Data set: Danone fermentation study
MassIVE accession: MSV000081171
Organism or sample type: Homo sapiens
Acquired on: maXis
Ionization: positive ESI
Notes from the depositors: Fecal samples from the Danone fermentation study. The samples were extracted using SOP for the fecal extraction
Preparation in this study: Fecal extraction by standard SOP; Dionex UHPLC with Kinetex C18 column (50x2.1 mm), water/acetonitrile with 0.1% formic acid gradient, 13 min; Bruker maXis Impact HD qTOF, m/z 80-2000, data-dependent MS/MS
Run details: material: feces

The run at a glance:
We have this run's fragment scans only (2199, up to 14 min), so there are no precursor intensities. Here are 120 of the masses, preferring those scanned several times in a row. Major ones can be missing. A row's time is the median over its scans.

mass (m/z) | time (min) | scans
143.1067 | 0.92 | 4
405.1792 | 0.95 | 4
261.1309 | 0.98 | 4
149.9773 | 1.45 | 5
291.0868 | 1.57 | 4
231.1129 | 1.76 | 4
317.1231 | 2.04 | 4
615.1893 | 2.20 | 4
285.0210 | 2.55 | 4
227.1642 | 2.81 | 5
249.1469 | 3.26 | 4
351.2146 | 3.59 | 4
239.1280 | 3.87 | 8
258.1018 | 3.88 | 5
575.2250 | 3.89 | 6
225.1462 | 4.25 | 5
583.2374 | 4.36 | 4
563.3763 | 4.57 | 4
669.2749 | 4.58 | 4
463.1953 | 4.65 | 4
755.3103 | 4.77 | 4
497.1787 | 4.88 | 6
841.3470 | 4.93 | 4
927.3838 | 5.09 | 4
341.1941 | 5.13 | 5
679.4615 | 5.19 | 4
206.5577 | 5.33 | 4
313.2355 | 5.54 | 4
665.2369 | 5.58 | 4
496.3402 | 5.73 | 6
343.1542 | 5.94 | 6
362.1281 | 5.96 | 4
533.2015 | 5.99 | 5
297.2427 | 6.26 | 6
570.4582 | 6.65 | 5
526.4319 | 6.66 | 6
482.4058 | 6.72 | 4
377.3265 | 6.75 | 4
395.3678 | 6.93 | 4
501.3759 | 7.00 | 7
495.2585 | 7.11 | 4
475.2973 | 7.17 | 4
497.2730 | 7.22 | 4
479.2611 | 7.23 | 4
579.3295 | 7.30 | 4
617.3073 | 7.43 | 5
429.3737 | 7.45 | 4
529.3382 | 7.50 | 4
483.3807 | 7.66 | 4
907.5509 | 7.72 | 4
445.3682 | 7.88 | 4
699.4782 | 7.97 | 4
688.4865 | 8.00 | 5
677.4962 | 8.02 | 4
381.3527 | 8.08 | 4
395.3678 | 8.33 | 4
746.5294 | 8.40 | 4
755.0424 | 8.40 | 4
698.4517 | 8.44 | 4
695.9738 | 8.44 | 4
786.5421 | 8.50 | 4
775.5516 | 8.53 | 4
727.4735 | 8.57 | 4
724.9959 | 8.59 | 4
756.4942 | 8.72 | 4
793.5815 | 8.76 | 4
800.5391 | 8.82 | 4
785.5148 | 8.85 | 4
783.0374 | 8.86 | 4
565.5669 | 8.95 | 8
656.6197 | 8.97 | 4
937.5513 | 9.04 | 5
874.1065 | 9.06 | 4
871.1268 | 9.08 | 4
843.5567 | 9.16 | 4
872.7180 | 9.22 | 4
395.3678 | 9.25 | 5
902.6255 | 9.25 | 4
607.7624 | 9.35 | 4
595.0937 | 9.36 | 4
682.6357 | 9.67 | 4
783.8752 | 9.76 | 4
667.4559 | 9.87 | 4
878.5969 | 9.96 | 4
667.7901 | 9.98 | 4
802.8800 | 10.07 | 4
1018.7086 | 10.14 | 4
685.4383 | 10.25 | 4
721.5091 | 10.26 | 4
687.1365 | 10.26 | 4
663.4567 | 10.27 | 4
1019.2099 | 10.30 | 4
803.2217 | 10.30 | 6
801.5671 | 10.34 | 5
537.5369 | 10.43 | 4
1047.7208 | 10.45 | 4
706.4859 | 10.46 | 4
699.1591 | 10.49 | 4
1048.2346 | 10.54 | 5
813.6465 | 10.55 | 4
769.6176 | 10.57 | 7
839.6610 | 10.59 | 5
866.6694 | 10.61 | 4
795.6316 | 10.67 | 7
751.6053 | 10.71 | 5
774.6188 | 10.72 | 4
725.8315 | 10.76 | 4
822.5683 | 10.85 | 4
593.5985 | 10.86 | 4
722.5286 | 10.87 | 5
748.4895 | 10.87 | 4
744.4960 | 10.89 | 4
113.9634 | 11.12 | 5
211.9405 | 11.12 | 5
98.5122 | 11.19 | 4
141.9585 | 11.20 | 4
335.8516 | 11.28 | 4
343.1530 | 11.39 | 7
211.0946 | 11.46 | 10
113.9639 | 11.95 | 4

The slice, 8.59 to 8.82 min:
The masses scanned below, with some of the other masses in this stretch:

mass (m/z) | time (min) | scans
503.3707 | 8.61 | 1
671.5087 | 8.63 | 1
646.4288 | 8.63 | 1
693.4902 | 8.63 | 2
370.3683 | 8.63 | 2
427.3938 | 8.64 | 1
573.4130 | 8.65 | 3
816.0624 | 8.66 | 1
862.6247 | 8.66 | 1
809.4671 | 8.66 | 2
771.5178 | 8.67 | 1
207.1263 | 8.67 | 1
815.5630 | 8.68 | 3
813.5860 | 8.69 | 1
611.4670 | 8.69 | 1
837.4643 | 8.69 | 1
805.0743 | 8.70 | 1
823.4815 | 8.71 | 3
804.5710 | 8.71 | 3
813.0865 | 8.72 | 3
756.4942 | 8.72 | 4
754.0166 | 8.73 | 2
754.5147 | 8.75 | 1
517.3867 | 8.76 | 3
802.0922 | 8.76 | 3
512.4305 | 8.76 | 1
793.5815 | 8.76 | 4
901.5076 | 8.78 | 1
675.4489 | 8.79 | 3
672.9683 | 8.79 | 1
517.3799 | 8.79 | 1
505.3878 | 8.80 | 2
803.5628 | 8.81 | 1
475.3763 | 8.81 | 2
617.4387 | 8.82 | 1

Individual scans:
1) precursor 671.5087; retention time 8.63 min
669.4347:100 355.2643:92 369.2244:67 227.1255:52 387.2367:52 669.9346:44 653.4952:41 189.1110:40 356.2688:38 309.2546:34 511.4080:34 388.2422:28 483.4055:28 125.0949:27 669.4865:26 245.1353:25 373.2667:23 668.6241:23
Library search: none. No formula scored well. Mass differences fit H2O to 653.4952.

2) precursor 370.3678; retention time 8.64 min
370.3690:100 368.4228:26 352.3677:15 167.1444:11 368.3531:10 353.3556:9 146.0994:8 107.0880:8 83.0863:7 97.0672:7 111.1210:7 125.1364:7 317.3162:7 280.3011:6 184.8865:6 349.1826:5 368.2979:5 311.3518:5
Tentative composition C23H48NO2+.

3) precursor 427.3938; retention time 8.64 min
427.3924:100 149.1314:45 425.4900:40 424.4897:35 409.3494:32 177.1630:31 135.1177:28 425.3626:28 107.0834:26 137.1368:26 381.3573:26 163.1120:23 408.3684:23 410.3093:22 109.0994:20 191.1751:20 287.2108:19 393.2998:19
The ion is C30H51O+.

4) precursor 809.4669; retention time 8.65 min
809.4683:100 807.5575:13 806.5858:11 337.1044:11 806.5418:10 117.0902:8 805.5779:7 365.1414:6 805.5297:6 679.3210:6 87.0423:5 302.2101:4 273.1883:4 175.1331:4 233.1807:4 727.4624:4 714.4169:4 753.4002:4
Tentative composition C43H69O14+. This scan alone may not settle the call.

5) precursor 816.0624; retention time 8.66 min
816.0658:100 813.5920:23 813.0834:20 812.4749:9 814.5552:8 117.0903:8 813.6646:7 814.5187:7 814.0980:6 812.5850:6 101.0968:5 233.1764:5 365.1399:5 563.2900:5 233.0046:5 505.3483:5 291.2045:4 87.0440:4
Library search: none. No formula scored well. By mass alone: 101.0968 C6H13O+, 87.0440 C4H7O2+.

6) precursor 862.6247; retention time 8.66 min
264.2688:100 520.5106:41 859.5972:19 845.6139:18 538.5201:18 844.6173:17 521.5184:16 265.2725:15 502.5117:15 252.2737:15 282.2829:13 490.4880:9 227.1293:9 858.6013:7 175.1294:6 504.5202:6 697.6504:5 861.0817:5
Probably Hex2Cer 34:1;O2, C46H87NO13, as [M+H]+.
Fragment ions:
- 844.6173: C46H86NO12+ (H2O lost)
- 538.5201: C34H68NO3+
- 520.5106: C34H66NO2+
- 264.2688: C18H34N+

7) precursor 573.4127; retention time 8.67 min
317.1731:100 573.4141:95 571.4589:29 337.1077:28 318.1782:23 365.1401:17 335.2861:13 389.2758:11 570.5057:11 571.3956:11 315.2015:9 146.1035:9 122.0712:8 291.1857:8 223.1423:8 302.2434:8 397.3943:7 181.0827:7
Tentative composition C33H58NaO6+. This scan alone may not settle the call.

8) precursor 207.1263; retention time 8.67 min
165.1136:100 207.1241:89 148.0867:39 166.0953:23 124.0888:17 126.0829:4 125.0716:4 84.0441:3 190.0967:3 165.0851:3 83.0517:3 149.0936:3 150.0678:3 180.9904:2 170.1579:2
Likely formula C10H14N4O ([M+H]+, ion C10H15N4O+).
Fragment ions:
- 207.1241: C10H15N4O+ (precursor)
- 165.1136: C8H13N4+ (C2H2O lost)
- 148.0867: C8H10N3+ (C2H5NO lost)
- 125.0716: C6H9N2O+ (C4H6N2 lost)

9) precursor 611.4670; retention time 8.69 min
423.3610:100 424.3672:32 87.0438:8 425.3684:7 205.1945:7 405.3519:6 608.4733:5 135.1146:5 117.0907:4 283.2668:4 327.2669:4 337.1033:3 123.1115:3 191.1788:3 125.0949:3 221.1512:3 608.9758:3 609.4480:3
Tentative composition C39H63O5+.
Fragment ions:
- 423.3610: C30H47O+
- 405.3519: C30H45+
- 205.1945: C15H25+
- 117.0907: C6H13O2+
- 87.0438: C4H7O2+

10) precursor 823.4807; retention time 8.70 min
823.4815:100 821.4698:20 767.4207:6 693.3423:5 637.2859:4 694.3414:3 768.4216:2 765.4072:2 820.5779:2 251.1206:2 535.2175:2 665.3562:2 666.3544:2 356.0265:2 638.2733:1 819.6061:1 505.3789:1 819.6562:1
The ion is C42H72NaO14+. This scan alone may not settle the call.

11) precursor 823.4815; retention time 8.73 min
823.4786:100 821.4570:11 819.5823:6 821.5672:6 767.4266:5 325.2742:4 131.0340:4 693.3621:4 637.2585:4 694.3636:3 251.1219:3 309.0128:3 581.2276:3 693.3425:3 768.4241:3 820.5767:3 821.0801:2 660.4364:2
Tentative composition C42H72NaO14+. This scan alone may not settle the call.

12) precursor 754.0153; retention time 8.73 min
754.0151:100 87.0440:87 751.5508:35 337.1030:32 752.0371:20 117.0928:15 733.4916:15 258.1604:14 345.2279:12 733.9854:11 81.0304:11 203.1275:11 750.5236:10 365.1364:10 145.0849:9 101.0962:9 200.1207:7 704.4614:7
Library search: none. No formula scored well. By mass alone: 101.0962 C6H13O+, 87.0440 C4H7O2+.

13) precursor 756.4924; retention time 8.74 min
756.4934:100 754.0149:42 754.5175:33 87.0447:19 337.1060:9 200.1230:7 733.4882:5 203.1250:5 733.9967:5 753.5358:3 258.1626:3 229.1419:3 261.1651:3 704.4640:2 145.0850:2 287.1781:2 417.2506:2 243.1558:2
Tentative composition C40H70NO12+. This scan alone may not settle the call.

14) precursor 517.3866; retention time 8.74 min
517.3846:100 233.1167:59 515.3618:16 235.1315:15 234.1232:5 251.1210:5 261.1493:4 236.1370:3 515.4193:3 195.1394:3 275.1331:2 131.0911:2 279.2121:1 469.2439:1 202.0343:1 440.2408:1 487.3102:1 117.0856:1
Likely formula C30H54O5 ([M+Na]+, ion C30H54NaO5+). This scan alone may not settle the call.
Fragment ions:
- 517.3846: C30H54NaO5+ (precursor)
- 261.1493: C16H21O3+
- 233.1167: C14H17O3+

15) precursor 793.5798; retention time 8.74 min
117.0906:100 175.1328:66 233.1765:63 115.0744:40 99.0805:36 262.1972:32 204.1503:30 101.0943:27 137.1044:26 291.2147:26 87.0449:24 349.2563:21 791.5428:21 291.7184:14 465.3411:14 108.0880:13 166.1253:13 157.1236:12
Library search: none. No formula scored well. By mass alone: 99.0805 C6H11O+, 87.0449 C4H7O2+.

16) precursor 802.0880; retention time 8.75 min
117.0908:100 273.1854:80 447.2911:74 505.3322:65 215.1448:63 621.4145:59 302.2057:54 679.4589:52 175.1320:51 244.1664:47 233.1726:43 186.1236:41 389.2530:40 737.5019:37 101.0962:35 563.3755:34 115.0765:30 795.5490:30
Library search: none. No formula scored well. By mass alone: 101.0962 C6H13O+.

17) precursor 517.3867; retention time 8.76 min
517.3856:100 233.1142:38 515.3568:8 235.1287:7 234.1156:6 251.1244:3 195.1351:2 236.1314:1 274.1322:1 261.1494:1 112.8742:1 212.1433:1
Tentative composition C30H54NaO5+. Another ion of the same compound would help confirm this.
Fragment ions:
- 517.3856: C30H54NaO5+ (precursor)
- 251.1244: C12H20NaO4+
- 233.1142: C12H18NaO3+
- 195.1351: C10H20NaO2+

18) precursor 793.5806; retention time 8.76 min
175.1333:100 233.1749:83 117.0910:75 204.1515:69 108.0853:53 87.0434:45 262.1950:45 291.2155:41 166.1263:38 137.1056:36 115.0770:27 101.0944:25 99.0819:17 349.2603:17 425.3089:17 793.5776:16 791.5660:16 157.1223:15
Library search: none. No formula scored well. By mass alone: 157.1223 C9H17O2+, 117.0910 C6H13O2+, 87.0434 C4H7O2+.

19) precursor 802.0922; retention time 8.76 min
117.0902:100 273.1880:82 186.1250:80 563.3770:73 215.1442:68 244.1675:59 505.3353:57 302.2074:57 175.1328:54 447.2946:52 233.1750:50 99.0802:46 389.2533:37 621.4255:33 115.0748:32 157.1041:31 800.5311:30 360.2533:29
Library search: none. No formula scored well.

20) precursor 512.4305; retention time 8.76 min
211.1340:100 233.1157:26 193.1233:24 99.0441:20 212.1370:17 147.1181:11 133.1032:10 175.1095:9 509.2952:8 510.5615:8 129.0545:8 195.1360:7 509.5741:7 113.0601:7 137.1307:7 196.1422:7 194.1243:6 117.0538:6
Appears at about the same time as scan 14, and the two masses fit one molecule, C30H54O5, as [M+Na]+ there and [M+NH4]+ here. The ion is then C30H58NO5+.
Fragment ions:
- 233.1157: C14H17O3+
- 211.1340: C15H17N+•
- 129.0545: C6H9O3+
- 117.0538: C5H9O3+
- 113.0601: C6H9O2+
- 99.0441: C5H7O2+

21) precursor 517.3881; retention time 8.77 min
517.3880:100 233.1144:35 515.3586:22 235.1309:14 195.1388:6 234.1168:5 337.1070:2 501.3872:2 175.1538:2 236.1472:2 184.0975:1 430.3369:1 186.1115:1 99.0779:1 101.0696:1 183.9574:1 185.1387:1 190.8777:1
Likely formula C30H54O5 ([M+Na]+, ion C30H54NaO5+). This scan alone may not settle the call.
Fragment ions:
- 517.3880: C30H54NaO5+ (precursor)
- 235.1309: C12H20NaO3+
- 233.1144: C12H18NaO3+
- 195.1388: C12H19O2+

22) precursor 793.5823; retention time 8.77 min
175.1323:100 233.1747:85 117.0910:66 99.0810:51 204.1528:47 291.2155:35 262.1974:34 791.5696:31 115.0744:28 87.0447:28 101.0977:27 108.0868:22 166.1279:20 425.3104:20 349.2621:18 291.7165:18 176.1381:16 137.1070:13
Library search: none. No formula scored well. By mass alone: 137.1070 C8H13N2+, 117.0910 C6H13O2+, 99.0810 C6H11O+, 87.0447 C4H7O2+.

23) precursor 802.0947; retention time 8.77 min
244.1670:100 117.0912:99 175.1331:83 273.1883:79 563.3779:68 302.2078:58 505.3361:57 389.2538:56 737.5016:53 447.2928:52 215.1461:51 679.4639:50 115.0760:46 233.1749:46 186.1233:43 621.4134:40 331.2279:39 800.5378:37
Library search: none. No formula scored well. By mass alone: 117.0912 C6H13O2+, 115.0760 C6H11O2+.

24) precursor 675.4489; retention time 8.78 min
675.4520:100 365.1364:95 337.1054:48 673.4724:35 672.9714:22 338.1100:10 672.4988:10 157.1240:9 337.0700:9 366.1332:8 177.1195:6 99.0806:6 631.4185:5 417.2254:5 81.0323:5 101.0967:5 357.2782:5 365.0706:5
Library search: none. No formula scored well. By mass alone: 101.0967 C6H13O+, 99.0806 C6H11O+.

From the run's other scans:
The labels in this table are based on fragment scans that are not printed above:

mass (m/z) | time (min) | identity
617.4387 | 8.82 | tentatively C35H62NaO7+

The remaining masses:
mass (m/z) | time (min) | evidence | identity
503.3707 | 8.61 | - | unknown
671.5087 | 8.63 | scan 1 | unknown
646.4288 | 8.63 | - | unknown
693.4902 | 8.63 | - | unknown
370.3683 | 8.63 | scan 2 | tentatively C23H48NO2+
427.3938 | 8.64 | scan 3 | probably C30H51O+
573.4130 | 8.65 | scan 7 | tentatively C33H58NaO6+
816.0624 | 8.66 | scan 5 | unknown
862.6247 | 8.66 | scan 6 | likely Hex2Cer 34:1;O2, C46H87NO13 [M+H]+
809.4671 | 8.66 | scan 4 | tentatively C43H69O14+
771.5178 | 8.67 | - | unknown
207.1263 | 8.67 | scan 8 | probably C10H14N4O [M+H]+
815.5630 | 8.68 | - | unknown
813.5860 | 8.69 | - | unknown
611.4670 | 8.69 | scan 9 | tentatively C39H63O5+
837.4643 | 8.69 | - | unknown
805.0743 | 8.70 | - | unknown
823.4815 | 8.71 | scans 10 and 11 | probably C42H72NaO14+
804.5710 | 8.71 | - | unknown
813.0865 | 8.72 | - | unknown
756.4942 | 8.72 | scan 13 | tentatively C40H70NO12+
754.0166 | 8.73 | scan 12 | unknown
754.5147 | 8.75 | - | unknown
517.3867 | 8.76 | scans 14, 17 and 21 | probably C30H54O5 [M+Na]+
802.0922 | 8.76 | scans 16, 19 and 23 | unknown
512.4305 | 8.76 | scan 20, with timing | probably [M+NH4]+ of the molecule that gives 517.3867 (C30H54O5)
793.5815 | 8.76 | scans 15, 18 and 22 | unknown
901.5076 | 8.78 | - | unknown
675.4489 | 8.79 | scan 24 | unknown
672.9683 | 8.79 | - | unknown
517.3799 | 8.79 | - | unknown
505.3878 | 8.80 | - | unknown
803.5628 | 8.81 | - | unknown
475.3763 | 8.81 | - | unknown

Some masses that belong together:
- At 8.76 min, 2 masses probably come from one molecule, C30H54O5: 517.3867 [M+Na]+ and 512.4305 [M+NH4]+.